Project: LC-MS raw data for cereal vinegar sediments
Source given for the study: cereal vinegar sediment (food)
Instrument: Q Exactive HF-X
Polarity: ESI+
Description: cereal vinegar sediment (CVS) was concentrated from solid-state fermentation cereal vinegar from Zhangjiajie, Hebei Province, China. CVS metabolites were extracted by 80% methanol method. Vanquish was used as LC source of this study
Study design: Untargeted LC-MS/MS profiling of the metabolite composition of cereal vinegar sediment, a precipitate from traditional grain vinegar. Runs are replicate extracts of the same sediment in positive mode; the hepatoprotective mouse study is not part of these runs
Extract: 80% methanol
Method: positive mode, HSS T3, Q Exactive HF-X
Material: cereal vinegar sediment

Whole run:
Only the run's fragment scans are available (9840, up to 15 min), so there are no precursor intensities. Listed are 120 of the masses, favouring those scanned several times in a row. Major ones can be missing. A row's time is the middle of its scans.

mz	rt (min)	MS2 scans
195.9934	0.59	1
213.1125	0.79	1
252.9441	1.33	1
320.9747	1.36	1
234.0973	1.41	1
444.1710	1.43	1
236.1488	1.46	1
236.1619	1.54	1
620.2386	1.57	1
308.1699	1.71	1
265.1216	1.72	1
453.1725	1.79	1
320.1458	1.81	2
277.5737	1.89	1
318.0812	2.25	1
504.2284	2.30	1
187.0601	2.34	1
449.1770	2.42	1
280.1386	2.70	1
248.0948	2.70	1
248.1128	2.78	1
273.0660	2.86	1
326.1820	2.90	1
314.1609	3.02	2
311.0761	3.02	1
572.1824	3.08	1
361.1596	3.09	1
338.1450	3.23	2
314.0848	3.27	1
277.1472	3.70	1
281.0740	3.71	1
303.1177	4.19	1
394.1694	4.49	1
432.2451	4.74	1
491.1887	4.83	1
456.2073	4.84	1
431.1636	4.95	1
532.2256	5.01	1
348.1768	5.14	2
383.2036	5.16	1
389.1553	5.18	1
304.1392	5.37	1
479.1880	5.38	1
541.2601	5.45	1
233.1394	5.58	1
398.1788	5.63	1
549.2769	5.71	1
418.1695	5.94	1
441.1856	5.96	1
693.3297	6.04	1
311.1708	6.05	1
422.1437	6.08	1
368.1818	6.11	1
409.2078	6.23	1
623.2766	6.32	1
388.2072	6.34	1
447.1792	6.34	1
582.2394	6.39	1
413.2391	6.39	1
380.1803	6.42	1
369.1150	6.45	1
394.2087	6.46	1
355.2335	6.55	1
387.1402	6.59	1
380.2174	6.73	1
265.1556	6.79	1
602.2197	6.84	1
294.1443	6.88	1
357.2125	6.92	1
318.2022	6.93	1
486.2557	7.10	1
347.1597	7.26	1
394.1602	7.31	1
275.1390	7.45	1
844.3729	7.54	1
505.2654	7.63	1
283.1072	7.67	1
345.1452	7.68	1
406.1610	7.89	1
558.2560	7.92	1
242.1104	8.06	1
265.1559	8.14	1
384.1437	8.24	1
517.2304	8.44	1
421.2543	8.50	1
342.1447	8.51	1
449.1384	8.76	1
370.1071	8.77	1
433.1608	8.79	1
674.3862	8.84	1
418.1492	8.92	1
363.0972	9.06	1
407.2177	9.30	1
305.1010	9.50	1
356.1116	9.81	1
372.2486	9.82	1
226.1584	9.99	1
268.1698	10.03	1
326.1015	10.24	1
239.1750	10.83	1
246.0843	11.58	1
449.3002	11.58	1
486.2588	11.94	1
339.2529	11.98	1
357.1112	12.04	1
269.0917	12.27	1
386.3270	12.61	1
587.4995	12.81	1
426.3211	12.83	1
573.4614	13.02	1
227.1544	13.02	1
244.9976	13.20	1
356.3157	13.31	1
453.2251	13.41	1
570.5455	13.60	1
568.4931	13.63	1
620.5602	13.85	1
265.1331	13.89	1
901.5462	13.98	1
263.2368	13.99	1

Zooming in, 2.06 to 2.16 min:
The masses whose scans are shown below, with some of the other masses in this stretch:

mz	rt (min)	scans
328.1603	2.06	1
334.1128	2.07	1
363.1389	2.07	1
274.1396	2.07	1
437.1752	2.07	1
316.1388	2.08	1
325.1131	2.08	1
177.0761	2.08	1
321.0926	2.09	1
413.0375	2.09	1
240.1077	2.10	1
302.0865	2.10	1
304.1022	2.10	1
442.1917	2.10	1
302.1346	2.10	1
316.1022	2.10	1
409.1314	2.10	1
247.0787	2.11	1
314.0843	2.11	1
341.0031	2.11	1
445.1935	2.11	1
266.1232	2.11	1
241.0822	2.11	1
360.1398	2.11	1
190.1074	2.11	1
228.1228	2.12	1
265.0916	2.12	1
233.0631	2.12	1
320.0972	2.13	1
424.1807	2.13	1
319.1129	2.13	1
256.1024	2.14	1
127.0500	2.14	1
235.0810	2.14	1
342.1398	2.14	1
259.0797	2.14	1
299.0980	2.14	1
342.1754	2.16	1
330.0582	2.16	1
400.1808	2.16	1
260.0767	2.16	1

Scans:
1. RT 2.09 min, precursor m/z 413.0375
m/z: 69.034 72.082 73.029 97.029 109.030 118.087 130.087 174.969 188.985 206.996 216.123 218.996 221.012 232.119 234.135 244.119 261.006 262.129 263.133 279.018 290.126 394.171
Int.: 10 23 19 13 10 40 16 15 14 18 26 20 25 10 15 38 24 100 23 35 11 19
By mass alone: 130.087 C6H12NO2+, 118.087 C5H12NO2+, 97.029 C5H5O2+, 73.029 C3H5O2+, 69.034 C4H5O+.

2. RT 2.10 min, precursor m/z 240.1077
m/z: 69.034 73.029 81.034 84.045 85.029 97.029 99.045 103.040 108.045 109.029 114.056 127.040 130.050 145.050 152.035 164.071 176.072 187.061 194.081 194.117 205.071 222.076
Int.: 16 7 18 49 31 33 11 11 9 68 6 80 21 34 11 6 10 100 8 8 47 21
Ion formula C8H18NO7+; adduct and structure open. (p = 1.00).
Annotated peaks:
- 69.034 = C4H5O+
- 73.029 = C3H5O2+
- 81.034 = C5H5O+
- 85.029 = C4H5O2+
- 97.029 = C5H5O2+
- 99.045 = C5H7O2+
- 103.040 = C4H7O3+
- 109.029 = C6H5O2+
- 127.040 = C6H7O3+
- 145.050 = C6H9O4+
- 152.035 = C7H6NO3+
- 187.061 = C8H11O5+ (loss of 2 H2O + NH3)
- 205.071 = C8H13O6+ (loss of H2O + NH3)

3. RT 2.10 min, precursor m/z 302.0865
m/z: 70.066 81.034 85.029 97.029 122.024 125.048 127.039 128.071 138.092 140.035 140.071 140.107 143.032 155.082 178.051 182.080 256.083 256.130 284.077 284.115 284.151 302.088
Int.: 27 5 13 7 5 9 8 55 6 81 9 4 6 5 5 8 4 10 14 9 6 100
Ion C12H16NO8+, likely [M+H]+ of C12H15NO8; structure open. (p = 0.87).
Annotated peaks:
- 70.066 = C4H8N+
- 81.034 = C5H5O+
- 85.029 = C4H5O2+
- 97.029 = C5H5O2+
- 122.024 = C6H4NO2+
- 125.048 = C6H7NO2+•
- 127.039 = C6H7O3+
- 128.071 = C6H10NO2+
- 138.092 = C8H12NO+
- 140.035 = C6H6NO3+
- 140.071 = C7H10NO2+
- 140.107 = C8H14NO+
- 178.051 = C9H8NO3+
- 256.083 = C11H14NO6+ (loss of CH2O2)
- 284.077 = C12H14NO7+ (loss of H2O)
- 302.088 = C12H16NO8+ precursor

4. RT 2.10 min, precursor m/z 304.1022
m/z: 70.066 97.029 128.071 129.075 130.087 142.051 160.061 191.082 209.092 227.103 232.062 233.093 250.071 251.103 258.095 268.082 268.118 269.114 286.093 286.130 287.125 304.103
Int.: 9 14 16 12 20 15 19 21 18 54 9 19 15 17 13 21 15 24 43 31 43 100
Tentative composition C12H18NO8+. Another ion of the same compound would help confirm this.

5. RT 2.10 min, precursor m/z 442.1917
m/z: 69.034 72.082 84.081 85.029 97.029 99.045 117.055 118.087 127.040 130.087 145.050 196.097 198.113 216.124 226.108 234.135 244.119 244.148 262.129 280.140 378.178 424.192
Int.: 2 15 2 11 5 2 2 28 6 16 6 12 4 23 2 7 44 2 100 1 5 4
Ion C17H32NO12+, likely [M+H]+ of C17H31NO12; structure open. (p = 0.98).
Annotated peaks:
- 72.082 = C4H10N+
- 85.029 = C4H5O2+
- 97.029 = C5H5O2+
- 118.087 = C5H12NO2+
- 127.040 = C6H7O3+
- 130.087 = C6H12NO2+
- 145.050 = C6H9O4+
- 196.097 = C10H14NO3+
- 216.124 = C10H18NO4+
- 234.135 = C10H20NO5+
- 244.119 = C11H18NO5+
- 262.129 = C11H20NO6+
- 378.178 = C16H28NO9+ (loss of CH2O2 + H2O)

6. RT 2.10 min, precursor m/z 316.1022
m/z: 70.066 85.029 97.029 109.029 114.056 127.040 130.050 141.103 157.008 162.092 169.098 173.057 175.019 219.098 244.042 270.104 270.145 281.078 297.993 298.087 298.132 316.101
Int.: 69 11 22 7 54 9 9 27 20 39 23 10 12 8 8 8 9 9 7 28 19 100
By mass alone: 173.057 C6H9N2O4+, 169.098 C8H13N2O2+, 141.103 C7H13N2O+, 127.040 C6H7O3+, 114.056 C5H8NO2+, 109.029 C6H5O2+, 97.029 C5H5O2+, 85.029 C4H5O2+, 70.066 C4H8N+. Often a marker: 70.066 (proline immonium); isomers are possible.

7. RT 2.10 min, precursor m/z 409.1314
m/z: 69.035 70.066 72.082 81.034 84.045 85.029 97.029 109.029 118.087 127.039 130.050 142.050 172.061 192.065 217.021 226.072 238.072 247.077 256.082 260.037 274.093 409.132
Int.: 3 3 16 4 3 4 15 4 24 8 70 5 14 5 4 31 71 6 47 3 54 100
By mass alone: 172.061 C7H10NO4+, 130.050 C5H8NO3+, 127.039 C6H7O3+, 118.087 C5H12NO2+, 97.029 C5H5O2+, 85.029 C4H5O2+, 81.034 C5H5O+, 72.082 C4H10N+.

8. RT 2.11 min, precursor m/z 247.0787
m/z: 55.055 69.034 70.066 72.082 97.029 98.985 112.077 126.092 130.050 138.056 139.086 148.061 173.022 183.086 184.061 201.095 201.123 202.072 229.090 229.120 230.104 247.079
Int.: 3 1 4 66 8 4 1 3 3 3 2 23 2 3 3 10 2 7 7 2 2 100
By mass alone: 97.029 C5H5O2+.

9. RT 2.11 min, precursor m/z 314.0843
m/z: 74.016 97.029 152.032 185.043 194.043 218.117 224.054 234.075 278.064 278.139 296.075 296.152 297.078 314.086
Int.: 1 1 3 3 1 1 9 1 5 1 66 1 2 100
[M+Na]+ of C11H17NO8; a weak lead is N-Fructosyl pyroglutamate, O=C(O)C1CCC(=O)N1CC1(O)OC(CO)C(O)C1O or something close to it. (p = 0.55).
Chance of each structure for C11H17NO8 [M+Na]+:
- N-Fructosyl pyroglutamate, O=C(O)C1CCC(=O)N1CC1(O)OC(CO)C(O)C1O 18%
- O=C(O)C1CCC(=O)N1CC1(O)OCC(O)C(O)C1O 9%
- none of these 73%
Annotated peaks:
- 152.032 = C5H7NNaO3+
- 224.054 = C8H11NNaO5+ (loss of C3H6O3)
- 296.075 = C11H15NNaO7+ (loss of H2O)
- 314.086 = C11H17NNaO8+ precursor

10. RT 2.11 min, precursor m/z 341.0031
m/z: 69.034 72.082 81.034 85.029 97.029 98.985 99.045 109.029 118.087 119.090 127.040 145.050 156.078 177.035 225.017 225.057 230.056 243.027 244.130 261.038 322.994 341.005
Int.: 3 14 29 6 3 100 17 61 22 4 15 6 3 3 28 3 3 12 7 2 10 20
Ion C6H15O12P2+, likely [M+H]+ of C6H14O12P2; structure open. (p = 0.95). Class: Organooxygen compounds.
Chance of each structure for C6H14O12P2 [M+H]+:
- 1,6-di-O-phosphono-fructose, O=C(COP(=O)(O)O)C(O)C(O)C(O)COP(=O)(O)O 16%
- Fosfructose, O=P(O)(O)OCC1OC(O)(COP(=O)(O)O)C(O)C1O 14%
- 1D-Myo-inositol 1,3-bisphosphate, O=P(O)(O)OC1C(O)C(O)C(O)C(OP(=O)(O)O)C1O 9%
- Glucose-1,6-diphosphate, O=P(O)(O)OCC1OC(OP(=O)(O)O)C(O)C(O)C1O 7%
- O=P(O)(O)OCC1OC(O)C(OP(=O)(O)O)C(O)C1O (in silico) 4%
- none of these 50%
Annotated peaks:
- 81.034 = C5H5O+
- 85.029 = C4H5O2+
- 98.985 = H4O4P+
- 99.045 = C5H7O2+
- 109.029 = C6H5O2+
- 127.040 = C6H7O3+
- 145.050 = C6H9O4+
- 243.027 = C6H12O8P+ (loss of H3PO4)
- 322.994 = C6H13O11P2+ (loss of H2O)
- 341.005 = C6H15O12P2+ precursor

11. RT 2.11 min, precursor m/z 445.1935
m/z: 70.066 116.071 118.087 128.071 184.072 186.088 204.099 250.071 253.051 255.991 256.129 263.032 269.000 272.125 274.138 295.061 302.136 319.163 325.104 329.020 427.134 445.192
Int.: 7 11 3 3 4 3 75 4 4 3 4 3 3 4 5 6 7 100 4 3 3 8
Ion C18H29N4O9+, likely [M+H]+ of C18H28N4O9; structure open. (p = 0.76).
Annotated peaks:
- 70.066 = C4H8N+
- 116.071 = C5H10NO2+
- 204.099 = C7H14N3O4+
- 253.051 = C15H9O4+
- 272.125 = C11H18N3O5+
- 302.136 = C12H20N3O6+
- 319.163 = C12H23N4O6+
- 445.192 = C18H29N4O9+ precursor

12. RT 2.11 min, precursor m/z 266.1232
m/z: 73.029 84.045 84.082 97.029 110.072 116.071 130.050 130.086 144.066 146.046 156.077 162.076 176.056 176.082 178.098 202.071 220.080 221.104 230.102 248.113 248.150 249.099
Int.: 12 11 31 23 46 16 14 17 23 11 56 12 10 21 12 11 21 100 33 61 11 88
Ion C10H20NO7+, likely [M+H]+ of C10H19NO7; structure open.

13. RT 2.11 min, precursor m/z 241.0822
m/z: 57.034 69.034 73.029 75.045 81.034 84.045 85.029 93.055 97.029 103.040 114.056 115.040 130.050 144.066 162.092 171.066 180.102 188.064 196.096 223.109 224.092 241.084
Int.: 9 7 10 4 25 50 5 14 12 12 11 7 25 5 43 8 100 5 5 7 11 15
By mass alone: 144.066 C6H10NO3+, 130.050 C5H8NO3+, 115.040 C5H7O3+, 114.056 C5H8NO2+, 103.040 C4H7O3+, 97.029 C5H5O2+, 93.055 C3H9O3+, 85.029 C4H5O2+, 84.045 C4H6NO+, 81.034 C5H5O+, 73.029 C3H5O2+, 69.034 C4H5O+. Often a marker: 84.045 (glutamate or glutamine fragment); isomers are possible.

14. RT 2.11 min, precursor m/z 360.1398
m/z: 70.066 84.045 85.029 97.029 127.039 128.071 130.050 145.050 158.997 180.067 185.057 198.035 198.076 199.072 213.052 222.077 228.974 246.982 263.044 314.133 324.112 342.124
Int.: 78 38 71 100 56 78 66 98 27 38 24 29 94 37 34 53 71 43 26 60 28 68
By mass alone: 145.050 C6H9O4+, 130.050 C5H8NO3+, 128.071 C6H10NO2+, 127.039 C6H7O3+, 97.029 C5H5O2+, 84.045 C4H6NO+, 70.066 C4H8N+. Often a marker: 84.045 (glutamate or glutamine fragment), 70.066 (proline immonium); isomers are possible.

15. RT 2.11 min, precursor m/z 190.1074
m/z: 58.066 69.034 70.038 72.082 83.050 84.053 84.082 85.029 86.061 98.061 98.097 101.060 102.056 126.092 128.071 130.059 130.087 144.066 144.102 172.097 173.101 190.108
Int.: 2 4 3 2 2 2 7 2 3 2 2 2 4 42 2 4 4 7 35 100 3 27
Ion formula C8H16NO4+; adduct and structure open. (p = 1.00). Class: Carboxylic acids and derivatives.
Annotated peaks:
- 84.082 = C5H10N+
- 102.056 = C4H8NO2+ (loss of C4H8O2)
- 126.092 = C7H12NO+ (loss of CH2O2 + H2O)
- 144.066 = C6H10NO3+ (loss of C2H6O)
- 144.102 = C7H14NO2+ (loss of CH2O2)
- 172.097 = C8H14NO3+ (loss of H2O)
- 190.108 = C8H16NO4+ precursor

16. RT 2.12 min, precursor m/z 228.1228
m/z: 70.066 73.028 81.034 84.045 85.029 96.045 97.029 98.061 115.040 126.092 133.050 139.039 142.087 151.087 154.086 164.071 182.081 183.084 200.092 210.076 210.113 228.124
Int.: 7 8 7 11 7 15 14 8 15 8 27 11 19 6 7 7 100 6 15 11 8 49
Ion formula C11H18NO4+; adduct and structure open. (p = 0.99).
Annotated peaks:
- 70.066 = C4H8N+
- 73.028 = C3H5O2+
- 81.034 = C5H5O+
- 84.045 = C4H6NO+
- 85.029 = C4H5O2+
- 96.045 = C5H6NO+
- 97.029 = C5H5O2+
- 98.061 = C5H8NO+
- 115.040 = C5H7O3+
- 126.092 = C7H12NO+
- 133.050 = C5H9O4+ (loss of C6H9N)
- 139.039 = C7H7O3+ (loss of C4H11NO)
- 142.087 = C7H12NO2+ (loss of C4H6O2)
- 154.086 = C8H12NO2+ (loss of C3H6O2)
- 164.071 = C9H10NO2+
- 182.081 = C9H12NO3+ (loss of C2H6O)
- 200.092 = C9H14NO4+ (loss of C2H4)
- 210.113 = C11H16NO3+ (loss of H2O)
- 228.124 = C11H18NO4+ precursor

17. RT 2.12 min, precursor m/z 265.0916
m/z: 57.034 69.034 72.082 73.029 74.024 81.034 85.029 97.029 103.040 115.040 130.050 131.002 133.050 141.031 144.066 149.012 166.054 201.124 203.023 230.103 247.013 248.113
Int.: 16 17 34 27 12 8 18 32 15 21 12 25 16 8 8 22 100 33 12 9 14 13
Losses from the precursor: C5H8O4 to 133.050, C6H10O5 to 103.040, C6H12O6 to 85.029. By mass alone: 133.050 C5H9O4+, 130.050 C5H8NO3+, 115.040 C5H7O3+, 103.040 C4H7O3+, 97.029 C5H5O2+, 85.029 C4H5O2+, 81.034 C5H5O+, 74.024 C2H4NO2+, 73.029 C3H5O2+, 72.082 C4H10N+.

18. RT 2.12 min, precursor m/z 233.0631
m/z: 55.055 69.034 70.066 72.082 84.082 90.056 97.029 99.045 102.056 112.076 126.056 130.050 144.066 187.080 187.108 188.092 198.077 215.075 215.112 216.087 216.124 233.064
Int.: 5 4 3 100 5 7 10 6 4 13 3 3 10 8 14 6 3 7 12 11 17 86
By mass alone: 112.076 C6H10NO+, 97.029 C5H5O2+.

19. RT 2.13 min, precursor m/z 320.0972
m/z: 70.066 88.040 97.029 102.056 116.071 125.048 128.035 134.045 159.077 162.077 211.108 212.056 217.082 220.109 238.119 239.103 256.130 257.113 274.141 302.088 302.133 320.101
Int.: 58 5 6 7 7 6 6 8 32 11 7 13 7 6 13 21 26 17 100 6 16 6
Ion formula C12H18NO9+; adduct and structure open. This scan alone may not settle the call. Much of the strong signal is not assigned to this ion.

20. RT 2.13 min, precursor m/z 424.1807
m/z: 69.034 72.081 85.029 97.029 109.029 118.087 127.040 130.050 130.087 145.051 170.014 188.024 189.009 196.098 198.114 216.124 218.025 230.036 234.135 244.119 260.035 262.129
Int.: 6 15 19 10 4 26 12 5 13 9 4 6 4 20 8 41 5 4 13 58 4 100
Appears at about the same time as scan 5, and together they fit one molecule, C17H31NO12, as [M+H]+ there and [M+H-H2O]+ here. The ion is then C17H30NO11+.
Annotated peaks:
- 69.034 = C4H5O+
- 72.081 = C4H10N+
- 85.029 = C4H5O2+
- 97.029 = C5H5O2+
- 118.087 = C5H12NO2+
- 127.040 = C6H7O3+
- 130.050 = C5H8NO3+
- 130.087 = C6H12NO2+
- 145.051 = C6H9O4+
- 196.098 = C10H14NO3+
- 198.114 = C10H16NO3+
- 216.124 = C10H18NO4+
- 234.135 = C10H20NO5+
- 244.119 = C11H18NO5+
- 262.129 = C11H20NO6+

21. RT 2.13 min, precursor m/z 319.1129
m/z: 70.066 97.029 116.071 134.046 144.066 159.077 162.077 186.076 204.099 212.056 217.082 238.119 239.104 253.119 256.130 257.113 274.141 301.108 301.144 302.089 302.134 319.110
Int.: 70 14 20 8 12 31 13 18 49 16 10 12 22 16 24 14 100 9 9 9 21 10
Appears at about the same time as scan 3, and together they fit one molecule, C12H15NO8, as [M+H]+ there and [M+NH4]+ here. From this scan alone: By mass alone: 162.077 C6H12NO4+, 159.077 C6H11N2O3+, 144.066 C6H10NO3+, 116.071 C5H10NO2+, 97.029 C5H5O2+, 70.066 C4H8N+. Often a marker: 70.066 (proline immonium); isomers are possible.

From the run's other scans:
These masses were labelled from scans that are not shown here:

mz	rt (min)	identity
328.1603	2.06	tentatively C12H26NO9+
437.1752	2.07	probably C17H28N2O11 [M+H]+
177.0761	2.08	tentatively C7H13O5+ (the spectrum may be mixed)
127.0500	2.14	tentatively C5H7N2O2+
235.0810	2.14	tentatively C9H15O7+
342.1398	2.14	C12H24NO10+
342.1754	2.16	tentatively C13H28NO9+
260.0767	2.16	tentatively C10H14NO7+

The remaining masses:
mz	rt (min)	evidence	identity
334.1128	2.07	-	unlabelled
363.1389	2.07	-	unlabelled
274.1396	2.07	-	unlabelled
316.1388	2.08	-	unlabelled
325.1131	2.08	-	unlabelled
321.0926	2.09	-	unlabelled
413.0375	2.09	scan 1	unlabelled
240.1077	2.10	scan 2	C8H18NO7+
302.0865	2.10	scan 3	probably C12H15NO8 [M+H]+
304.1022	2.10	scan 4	tentatively C12H18NO8+
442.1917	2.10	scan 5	probably C17H31NO12 [M+H]+
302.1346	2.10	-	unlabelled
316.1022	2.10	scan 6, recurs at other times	unlabelled (perhaps background, or a peak's tail)
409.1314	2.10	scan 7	unlabelled
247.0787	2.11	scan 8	unlabelled
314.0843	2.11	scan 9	tentatively N-Fructosyl pyroglutamate or an isomer, C11H17NO8 [M+Na]+
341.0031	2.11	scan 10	probably C6H14O12P2 [M+H]+
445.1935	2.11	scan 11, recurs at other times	probably C18H28N4O9 [M+H]+ (perhaps background, or a peak's tail)
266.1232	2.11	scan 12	probably C10H19NO7 [M+H]+
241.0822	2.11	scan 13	unlabelled
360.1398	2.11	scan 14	unlabelled
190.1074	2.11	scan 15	C8H16NO4+
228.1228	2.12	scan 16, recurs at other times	C11H18NO4+ (perhaps background, or a peak's tail)
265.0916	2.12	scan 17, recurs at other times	unlabelled (perhaps background, or a peak's tail)
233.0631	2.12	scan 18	unlabelled
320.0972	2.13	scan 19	probably C12H18NO9+ (the spectrum may be mixed)
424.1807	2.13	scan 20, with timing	probably [M+H-H2O]+ of the molecule that gives 442.1917 (C17H31NO12)
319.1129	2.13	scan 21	unlabelled
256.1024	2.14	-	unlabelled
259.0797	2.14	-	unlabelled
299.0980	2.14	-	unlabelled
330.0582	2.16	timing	probably [M+K]+ of the molecule that gives 314.0843 (tentatively N-Fructosyl pyroglutamate or an isomer)
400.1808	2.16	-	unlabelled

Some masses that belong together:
- At 2.10 min, 2 masses probably come from one molecule, C17H31NO12: 442.1917 [M+H]+ and 424.1807 [M+H-H2O]+.
- At 2.11 min, 2 masses probably come from one molecule, tentatively N-Fructosyl pyroglutamate or an isomer (C11H17NO8): 314.0843 [M+Na]+ and 330.0582 [M+K]+.